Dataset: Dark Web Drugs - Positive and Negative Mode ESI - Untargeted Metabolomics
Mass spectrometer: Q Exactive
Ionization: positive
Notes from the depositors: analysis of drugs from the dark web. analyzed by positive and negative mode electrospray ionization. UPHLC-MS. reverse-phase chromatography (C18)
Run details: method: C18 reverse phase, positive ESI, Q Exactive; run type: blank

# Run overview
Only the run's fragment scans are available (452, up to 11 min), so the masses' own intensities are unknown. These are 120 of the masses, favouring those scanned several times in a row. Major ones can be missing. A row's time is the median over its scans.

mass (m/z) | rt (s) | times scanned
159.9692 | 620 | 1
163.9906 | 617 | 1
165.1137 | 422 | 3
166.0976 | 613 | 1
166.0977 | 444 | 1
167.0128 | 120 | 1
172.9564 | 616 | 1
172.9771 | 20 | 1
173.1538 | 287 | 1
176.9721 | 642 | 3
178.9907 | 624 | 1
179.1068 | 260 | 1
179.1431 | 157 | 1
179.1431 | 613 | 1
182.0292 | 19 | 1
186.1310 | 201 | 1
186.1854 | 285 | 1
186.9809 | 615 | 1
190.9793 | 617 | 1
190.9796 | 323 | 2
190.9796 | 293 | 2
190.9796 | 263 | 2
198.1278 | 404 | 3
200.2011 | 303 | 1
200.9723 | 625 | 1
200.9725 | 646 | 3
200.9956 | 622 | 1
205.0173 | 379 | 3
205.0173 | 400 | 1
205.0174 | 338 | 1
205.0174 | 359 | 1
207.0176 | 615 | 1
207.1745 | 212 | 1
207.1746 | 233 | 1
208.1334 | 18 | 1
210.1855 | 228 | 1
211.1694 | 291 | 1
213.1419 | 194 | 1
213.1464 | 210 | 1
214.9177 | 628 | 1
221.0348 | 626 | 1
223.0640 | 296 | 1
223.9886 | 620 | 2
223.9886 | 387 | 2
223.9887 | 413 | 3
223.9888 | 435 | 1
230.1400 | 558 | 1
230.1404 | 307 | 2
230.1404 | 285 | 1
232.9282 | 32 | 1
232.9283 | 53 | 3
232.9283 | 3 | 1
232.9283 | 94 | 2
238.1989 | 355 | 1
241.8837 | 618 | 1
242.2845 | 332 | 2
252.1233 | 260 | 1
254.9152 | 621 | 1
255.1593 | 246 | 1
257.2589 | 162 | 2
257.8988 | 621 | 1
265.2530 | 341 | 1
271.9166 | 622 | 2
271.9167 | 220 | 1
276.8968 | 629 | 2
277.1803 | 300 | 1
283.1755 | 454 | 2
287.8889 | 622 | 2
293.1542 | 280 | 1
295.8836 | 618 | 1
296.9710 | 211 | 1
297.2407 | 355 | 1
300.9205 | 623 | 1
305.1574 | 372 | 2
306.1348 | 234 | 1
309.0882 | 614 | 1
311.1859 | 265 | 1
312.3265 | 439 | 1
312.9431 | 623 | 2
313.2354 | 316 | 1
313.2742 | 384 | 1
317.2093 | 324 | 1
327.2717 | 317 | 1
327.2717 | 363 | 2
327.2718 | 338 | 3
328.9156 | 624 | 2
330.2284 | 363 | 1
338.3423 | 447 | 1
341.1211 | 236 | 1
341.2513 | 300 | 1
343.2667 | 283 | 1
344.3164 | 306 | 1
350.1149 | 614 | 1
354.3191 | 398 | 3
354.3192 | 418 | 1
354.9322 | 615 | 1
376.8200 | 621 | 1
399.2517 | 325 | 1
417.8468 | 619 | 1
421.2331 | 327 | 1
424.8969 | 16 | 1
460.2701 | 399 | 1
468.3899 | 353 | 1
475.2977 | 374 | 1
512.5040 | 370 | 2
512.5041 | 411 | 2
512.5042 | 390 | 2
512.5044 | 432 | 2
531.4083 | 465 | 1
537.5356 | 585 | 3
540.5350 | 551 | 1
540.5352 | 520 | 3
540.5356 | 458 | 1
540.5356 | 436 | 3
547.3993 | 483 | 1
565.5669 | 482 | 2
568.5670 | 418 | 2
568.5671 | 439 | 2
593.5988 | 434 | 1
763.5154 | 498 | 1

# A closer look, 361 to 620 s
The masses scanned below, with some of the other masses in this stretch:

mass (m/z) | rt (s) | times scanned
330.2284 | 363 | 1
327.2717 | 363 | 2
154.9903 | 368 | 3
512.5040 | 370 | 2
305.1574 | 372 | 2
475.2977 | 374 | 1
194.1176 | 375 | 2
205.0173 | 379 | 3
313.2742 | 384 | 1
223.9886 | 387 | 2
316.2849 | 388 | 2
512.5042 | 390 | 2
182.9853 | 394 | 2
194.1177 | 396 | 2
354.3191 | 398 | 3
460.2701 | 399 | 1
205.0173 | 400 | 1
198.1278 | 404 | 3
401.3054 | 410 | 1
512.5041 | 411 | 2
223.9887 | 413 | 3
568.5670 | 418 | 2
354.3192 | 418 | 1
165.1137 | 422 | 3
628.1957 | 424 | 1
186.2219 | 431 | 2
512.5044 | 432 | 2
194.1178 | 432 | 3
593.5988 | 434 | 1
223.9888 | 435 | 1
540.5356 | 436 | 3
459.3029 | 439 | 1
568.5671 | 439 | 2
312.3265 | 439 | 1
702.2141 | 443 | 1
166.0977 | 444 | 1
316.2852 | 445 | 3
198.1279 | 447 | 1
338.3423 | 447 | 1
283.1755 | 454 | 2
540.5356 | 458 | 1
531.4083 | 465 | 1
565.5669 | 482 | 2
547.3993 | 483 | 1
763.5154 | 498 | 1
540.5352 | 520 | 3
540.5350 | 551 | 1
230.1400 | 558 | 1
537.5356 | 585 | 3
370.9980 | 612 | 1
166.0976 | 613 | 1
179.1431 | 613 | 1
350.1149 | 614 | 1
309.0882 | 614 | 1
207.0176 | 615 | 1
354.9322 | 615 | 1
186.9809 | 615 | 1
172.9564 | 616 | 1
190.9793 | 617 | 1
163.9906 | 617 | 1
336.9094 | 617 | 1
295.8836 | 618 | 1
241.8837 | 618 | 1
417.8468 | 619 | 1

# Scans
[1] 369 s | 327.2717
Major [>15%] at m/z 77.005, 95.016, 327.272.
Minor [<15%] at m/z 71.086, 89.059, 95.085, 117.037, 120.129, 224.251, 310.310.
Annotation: No confident formula. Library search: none.

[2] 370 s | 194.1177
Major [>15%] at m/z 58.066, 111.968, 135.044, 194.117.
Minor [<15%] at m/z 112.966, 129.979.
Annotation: Best ion formula, uncertain: C11H16NO2+. This spectrum alone may not be enough to confirm it. (p = 0.84).
Possible structures for C11H16NO2 [M]+ (probability):
  (4-carboxyphenyl)methyl-trimethylazanium, C[N+](C)(C)Cc1ccc(C(=O)O)cc1 (41%)
  (3-carboxyphenyl)methyl-trimethylazanium, C[N+](C)(C)Cc1cccc(C(=O)O)c1 (4%)
  not listed (55%)
Peaks:
  194.117: precursor
  135.044: C8H7O2+ (C3H9N lost)
  58.066: C3H8N+ (C8H8O2 lost)

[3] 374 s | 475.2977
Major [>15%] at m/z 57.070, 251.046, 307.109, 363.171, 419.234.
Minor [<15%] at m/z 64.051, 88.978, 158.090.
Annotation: [M+H]+ of C28H43O4P; best candidate, uncertain: bis(2,4-ditert-butylphenyl) hydrogen phosphate, CC(C)(C)c1ccc(OP(=O)(O)Oc2ccc(C(C)(C)C)cc2C(C)(C)C)c(C(C)(C)C)c1. (p = 0.58). Likely class: Organic phosphoric acids and derivatives.
Possible structures for C28H43O4P [M+H]+ (probability):
  bis(2,4-ditert-butylphenyl) hydrogen phosphate, CC(C)(C)c1ccc(OP(=O)(O)Oc2ccc(C(C)(C)C)cc2C(C)(C)C)c(C(C)(C)C)c1 (58%)
  not listed (42%)
Peaks:
  419.234: C24H36O4P+ (C4H8 lost)
  363.171: C20H28O4P+ (C8H16 lost)
  307.109: C16H20O4P+ (C12H24 lost)
  251.046: C12H12O4P+
  57.070: C4H9+

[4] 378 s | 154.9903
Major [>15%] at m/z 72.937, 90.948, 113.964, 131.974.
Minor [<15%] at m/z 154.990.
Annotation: Reads as inorganic or metal-containing ion. (p = 0.80)

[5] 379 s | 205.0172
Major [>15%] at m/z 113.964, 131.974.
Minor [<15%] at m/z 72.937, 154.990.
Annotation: Reads as inorganic or metal-containing ion. (p = 0.80)

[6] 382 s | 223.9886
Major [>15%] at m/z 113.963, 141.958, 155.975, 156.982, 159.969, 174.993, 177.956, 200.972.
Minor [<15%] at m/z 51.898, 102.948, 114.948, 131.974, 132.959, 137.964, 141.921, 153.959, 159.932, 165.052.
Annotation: Reads as inorganic or metal-containing ion. (p = 0.80)

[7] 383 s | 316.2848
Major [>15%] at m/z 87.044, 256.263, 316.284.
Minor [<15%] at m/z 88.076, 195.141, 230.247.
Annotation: Ion C18H38NO3+, likely [M+H]+ of C18H37NO3; structure open. (p = 0.81).
Possible structures for C18H37NO3 [M+H]+ (probability):
  2-[dodecyl(2-hydroxyethyl)amino]ethyl acetate, CCCCCCCCCCCCN(CCO)CCOC(C)=O (52%)
  not listed (48%)
Peaks:
  316.284: precursor
  256.263: C16H34NO+ (C2H4O2 lost)
  230.247: C14H32NO+ (C4H6O2 lost)
  88.076: C4H10NO+
  87.044: C4H7O2+

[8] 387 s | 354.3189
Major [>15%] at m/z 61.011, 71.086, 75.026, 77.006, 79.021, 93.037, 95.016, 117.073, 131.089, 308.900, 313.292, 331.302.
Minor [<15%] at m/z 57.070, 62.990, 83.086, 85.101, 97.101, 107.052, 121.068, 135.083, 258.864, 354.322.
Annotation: No confident formula. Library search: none.

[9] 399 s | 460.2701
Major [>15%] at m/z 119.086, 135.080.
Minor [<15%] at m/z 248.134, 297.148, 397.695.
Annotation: Ranked ion formulas (unconfirmed): C26H38NO6+ 0.54. Under C26H38NO6+: assigned ions: 297.148 C19H21O3+, 135.080 C9H11O+, 119.086 C9H11+. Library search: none.

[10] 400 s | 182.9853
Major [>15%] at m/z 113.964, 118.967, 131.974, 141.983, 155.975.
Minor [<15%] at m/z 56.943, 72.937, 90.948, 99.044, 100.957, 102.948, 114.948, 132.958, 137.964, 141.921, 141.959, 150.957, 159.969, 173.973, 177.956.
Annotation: Reads as inorganic or metal-containing ion. (p = 0.80)

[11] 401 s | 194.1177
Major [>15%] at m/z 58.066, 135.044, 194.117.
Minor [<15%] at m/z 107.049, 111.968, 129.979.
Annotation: [M]+ of C11H16NO2; best candidate, uncertain: (4-carboxyphenyl)methyl-trimethylazanium, C[N+](C)(C)Cc1ccc(C(=O)O)cc1. (p = 0.58).
Possible structures for C11H16NO2 [M]+ (probability):
  (4-carboxyphenyl)methyl-trimethylazanium, C[N+](C)(C)Cc1ccc(C(=O)O)cc1 (58%)
  (3-carboxyphenyl)methyl-trimethylazanium, C[N+](C)(C)Cc1cccc(C(=O)O)c1 (6%)
  not listed (36%)
Peaks:
  194.117: precursor
  135.044: C8H7O2+ (C3H9N lost)
  107.049: C7H7O+ (C4H9NO lost)
  58.066: C3H8N+ (C8H8O2 lost)

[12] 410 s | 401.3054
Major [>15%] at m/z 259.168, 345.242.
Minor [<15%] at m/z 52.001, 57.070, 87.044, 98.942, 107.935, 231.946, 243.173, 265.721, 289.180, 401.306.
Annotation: Ion C26H41O3+, likely [M+H]+ of C26H40O3; structure open. (p = 0.84).
Peaks:
  401.306: precursor
  345.242: C22H33O3+ (C4H8 lost)
  289.180: C18H25O3+ (C8H16 lost)
  259.168: C17H23O2+ (C9H18O lost)
  87.044: C4H7O2+
  57.070: C4H9+

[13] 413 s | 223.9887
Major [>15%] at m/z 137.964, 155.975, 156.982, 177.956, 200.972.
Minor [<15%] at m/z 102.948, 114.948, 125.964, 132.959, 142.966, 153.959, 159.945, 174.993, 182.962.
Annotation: Reads as inorganic or metal-containing ion. (p = 0.80)

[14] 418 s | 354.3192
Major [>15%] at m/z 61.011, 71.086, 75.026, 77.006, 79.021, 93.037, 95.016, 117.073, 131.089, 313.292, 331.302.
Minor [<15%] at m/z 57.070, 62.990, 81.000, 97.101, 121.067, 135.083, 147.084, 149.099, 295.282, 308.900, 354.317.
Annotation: No confident formula. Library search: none.

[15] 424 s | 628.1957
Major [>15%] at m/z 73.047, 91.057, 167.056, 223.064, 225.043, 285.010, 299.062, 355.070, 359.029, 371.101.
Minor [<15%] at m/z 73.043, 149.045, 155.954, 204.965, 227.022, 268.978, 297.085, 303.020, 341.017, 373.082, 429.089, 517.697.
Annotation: Reads as siloxane background ion. (p = 0.95)

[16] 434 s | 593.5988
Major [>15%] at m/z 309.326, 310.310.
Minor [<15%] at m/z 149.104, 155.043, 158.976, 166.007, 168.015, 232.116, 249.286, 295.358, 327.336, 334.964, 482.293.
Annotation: Best ion formula, uncertain: C38H77N2O2+. This spectrum alone may not be enough to confirm it. (p = 0.74).
Possible structures for C38H76N2O2 [M+H]+ (probability):
  CCCCCCCCCCCCCCCCCC(=O)NCCNC(=O)CCCCCCCCCCCCCCCCC (41%)
  not listed (59%)
Peaks:
  327.336: C20H43N2O+
  310.310: C20H40NO+
  309.326: C20H41N2+

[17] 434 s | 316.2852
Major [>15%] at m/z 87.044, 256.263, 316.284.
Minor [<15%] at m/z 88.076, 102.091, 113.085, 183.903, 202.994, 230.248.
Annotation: Ion C18H38NO3+, likely [M+H]+ of C18H37NO3; structure open. (p = 0.81).
Possible structures for C18H37NO3 [M+H]+ (probability):
  2-[dodecyl(2-hydroxyethyl)amino]ethyl acetate, CCCCCCCCCCCCN(CCO)CCOC(C)=O (52%)
  not listed (48%)
Peaks:
  316.284: precursor
  256.263: C16H34NO+ (C2H4O2 lost)
  230.248: C14H32NO+ (C4H6O2 lost)
  102.091: C5H12NO+
  88.076: C4H10NO+
  87.044: C4H7O2+

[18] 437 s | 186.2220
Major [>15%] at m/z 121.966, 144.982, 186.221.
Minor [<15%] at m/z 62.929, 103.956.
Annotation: Best ion formula, uncertain: C12H28N+. Much of the strong signal is not assigned to this ion.

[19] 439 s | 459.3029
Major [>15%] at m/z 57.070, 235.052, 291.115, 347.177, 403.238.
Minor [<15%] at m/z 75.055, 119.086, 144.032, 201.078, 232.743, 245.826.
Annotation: Ion C28H44O3P+, likely [M+H]+ of C28H43O3P; structure open. (p = 0.88). Likely class: Benzene and substituted derivatives.
Possible structures for C28H43O3P [M+H]+ (probability):
  bis(2,4-ditert-butylphenyl) hydrogen phosphite, CC(C)(C)c1ccc(OP(O)Oc2ccc(C(C)(C)C)cc2C(C)(C)C)c(C(C)(C)C)c1 (49%)
  bis(3,5-ditert-butylphenyl) hydrogen phosphite, CC(C)(C)c1cc(OP(O)Oc2cc(C(C)(C)C)cc(C(C)(C)C)c2)cc(C(C)(C)C)c1 (3%)
  bis(3,4-ditert-butylphenyl) hydrogen phosphite, CC(C)(C)c1ccc(OP(O)Oc2ccc(C(C)(C)C)c(C(C)(C)C)c2)cc1C(C)(C)C (3%)
  not listed (45%)
Peaks:
  403.238: C24H36O3P+ (C4H8 lost)
  347.177: C20H28O3P+ (C8H16 lost)
  291.115: C16H20O3P+ (C12H24 lost)
  235.052: C12H12O3P+
  119.086: C9H11+
  57.070: C4H9+

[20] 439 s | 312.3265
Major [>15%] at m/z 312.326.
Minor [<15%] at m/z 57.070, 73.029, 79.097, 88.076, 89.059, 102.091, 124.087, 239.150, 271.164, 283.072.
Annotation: The ion is C20H42NO+. This scan alone may not settle the call.

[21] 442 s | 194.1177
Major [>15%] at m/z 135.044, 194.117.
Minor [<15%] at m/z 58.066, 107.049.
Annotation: [M]+ of C11H16NO2; best candidate, uncertain: (4-carboxyphenyl)methyl-trimethylazanium, C[N+](C)(C)Cc1ccc(C(=O)O)cc1. (p = 0.58).
Possible structures for C11H16NO2 [M]+ (probability):
  (4-carboxyphenyl)methyl-trimethylazanium, C[N+](C)(C)Cc1ccc(C(=O)O)cc1 (58%)
  (3-carboxyphenyl)methyl-trimethylazanium, C[N+](C)(C)Cc1cccc(C(=O)O)c1 (6%)
  not listed (36%)
Peaks:
  194.117: precursor
  135.044: C8H7O2+ (C3H9N lost)
  107.049: C7H7O+ (C4H9NO lost)
  58.066: C3H8N+ (C8H8O2 lost)

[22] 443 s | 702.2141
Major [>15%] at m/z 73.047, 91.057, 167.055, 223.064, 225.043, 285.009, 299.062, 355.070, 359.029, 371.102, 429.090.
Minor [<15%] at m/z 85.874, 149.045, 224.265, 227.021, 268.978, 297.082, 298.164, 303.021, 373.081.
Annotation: Reads as siloxane background ion. (p = 0.95)

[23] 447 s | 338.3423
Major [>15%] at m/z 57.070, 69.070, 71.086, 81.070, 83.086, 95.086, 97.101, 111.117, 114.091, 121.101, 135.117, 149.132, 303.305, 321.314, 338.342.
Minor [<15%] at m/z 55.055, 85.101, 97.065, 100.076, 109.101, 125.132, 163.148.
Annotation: Ion C22H44NO+, likely [M+H]+ of C22H43NO; structure open. (p = 0.94). Likely class: Fatty Acyls.
Peaks:
  338.342: precursor
  321.314: C22H41O+ (NH3 lost)
  303.305: C22H39+ (H2O + NH3 lost)
  163.148: C12H19+
  149.132: C11H17+
  135.117: C10H15+
  125.132: C9H17+
  121.101: C9H13+
  114.091: C6H12NO+
  111.117: C8H15+
  109.101: C8H13+
  100.076: C5H10NO+
  97.101: C7H13+
  97.065: C6H9O+
  95.086: C7H11+
  85.101: C6H13+
  83.086: C6H11+
  81.070: C6H9+
  71.086: C5H11+
  69.070: C5H9+
  57.070: C4H9+
  55.055: C4H7+

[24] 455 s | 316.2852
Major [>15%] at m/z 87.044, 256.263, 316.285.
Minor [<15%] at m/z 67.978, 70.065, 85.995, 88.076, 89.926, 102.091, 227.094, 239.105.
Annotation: Ion C18H38NO3+, likely [M+H]+ of C18H37NO3; structure open. (p = 0.79).
Possible structures for C18H37NO3 [M+H]+ (probability):
  2-[dodecyl(2-hydroxyethyl)amino]ethyl acetate, CCCCCCCCCCCCN(CCO)CCOC(C)=O (51%)
  not listed (49%)
Peaks:
  316.285: precursor
  256.263: C16H34NO+ (C2H4O2 lost)
  102.091: C5H12NO+
  88.076: C4H10NO+
  87.044: C4H7O2+
  70.065: C4H8N+

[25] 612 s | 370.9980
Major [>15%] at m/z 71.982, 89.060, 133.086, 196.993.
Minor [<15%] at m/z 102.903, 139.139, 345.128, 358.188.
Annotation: No confident formula. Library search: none.

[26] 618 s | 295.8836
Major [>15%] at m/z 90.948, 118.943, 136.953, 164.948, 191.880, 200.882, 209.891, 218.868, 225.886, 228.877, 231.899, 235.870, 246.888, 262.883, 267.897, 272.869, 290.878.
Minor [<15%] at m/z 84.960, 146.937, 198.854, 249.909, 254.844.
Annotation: Reads as inorganic or metal-containing ion. (p = 0.80)

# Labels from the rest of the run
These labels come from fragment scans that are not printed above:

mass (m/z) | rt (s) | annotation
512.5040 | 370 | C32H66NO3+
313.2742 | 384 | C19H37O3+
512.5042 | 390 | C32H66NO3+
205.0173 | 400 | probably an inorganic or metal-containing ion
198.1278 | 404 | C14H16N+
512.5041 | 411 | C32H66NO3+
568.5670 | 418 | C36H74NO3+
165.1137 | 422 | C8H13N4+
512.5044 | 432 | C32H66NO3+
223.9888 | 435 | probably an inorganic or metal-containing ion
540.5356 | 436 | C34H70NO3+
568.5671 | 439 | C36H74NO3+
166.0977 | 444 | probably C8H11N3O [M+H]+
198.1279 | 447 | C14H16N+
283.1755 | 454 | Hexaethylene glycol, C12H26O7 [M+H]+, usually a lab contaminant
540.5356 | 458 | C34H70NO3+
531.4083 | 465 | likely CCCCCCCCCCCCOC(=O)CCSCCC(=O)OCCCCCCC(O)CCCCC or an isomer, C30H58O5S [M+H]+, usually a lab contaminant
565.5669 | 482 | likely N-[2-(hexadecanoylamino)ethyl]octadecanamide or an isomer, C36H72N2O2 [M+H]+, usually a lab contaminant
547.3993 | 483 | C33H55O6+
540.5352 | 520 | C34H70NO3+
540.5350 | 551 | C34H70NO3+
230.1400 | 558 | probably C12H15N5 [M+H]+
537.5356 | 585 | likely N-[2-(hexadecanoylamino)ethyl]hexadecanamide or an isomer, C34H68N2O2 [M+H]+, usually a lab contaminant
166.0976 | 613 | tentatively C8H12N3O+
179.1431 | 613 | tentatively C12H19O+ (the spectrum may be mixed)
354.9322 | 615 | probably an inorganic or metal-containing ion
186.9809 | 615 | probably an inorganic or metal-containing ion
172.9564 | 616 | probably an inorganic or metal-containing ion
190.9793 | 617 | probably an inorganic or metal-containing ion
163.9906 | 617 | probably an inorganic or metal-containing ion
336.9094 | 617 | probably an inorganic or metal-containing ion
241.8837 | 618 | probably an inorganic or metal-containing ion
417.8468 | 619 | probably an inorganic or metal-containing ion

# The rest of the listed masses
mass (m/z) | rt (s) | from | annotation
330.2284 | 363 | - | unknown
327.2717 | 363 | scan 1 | unknown
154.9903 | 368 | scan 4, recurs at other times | probably an inorganic or metal-containing ion (perhaps background, or a peak's tail)
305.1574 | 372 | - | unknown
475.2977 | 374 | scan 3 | tentatively bis(2,4-ditert-butylphenyl) hydrogen phosphate, C28H43O4P [M+H]+, usually a lab contaminant
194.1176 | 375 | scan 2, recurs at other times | tentatively C11H16NO2+ (perhaps background, or a peak's tail)
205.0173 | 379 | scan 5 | probably an inorganic or metal-containing ion
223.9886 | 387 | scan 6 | probably an inorganic or metal-containing ion
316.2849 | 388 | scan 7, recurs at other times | probably C18H37NO3 [M+H]+ (perhaps background, or a peak's tail)
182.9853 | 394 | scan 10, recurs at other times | probably an inorganic or metal-containing ion (perhaps background, or a peak's tail)
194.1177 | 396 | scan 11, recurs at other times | tentatively (4-carboxyphenyl)methyl-trimethylazanium, C11H16NO2 [M]+, usually a lab contaminant (perhaps background, or a peak's tail)
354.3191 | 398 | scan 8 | unknown
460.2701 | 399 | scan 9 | unknown
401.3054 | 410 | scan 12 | probably C26H40O3 [M+H]+
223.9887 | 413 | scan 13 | probably an inorganic or metal-containing ion
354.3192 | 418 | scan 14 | unknown
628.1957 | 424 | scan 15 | probably a siloxane background ion
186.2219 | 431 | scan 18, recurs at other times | tentatively C12H28N+ (the spectrum may be mixed) (perhaps background, or a peak's tail)
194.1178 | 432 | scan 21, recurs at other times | tentatively (4-carboxyphenyl)methyl-trimethylazanium, C11H16NO2 [M]+, usually a lab contaminant (perhaps background, or a peak's tail)
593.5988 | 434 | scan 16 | tentatively C38H77N2O2+
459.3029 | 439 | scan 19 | probably C28H43O3P [M+H]+
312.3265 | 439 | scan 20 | probably C20H42NO+
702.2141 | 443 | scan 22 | probably a siloxane background ion
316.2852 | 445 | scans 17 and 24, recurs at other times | probably C18H37NO3 [M+H]+ (perhaps background, or a peak's tail)
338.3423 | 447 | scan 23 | probably C22H43NO [M+H]+
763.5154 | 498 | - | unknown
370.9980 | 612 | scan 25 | unknown
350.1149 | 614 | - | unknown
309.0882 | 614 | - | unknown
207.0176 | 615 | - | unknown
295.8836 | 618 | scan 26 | probably an inorganic or metal-containing ion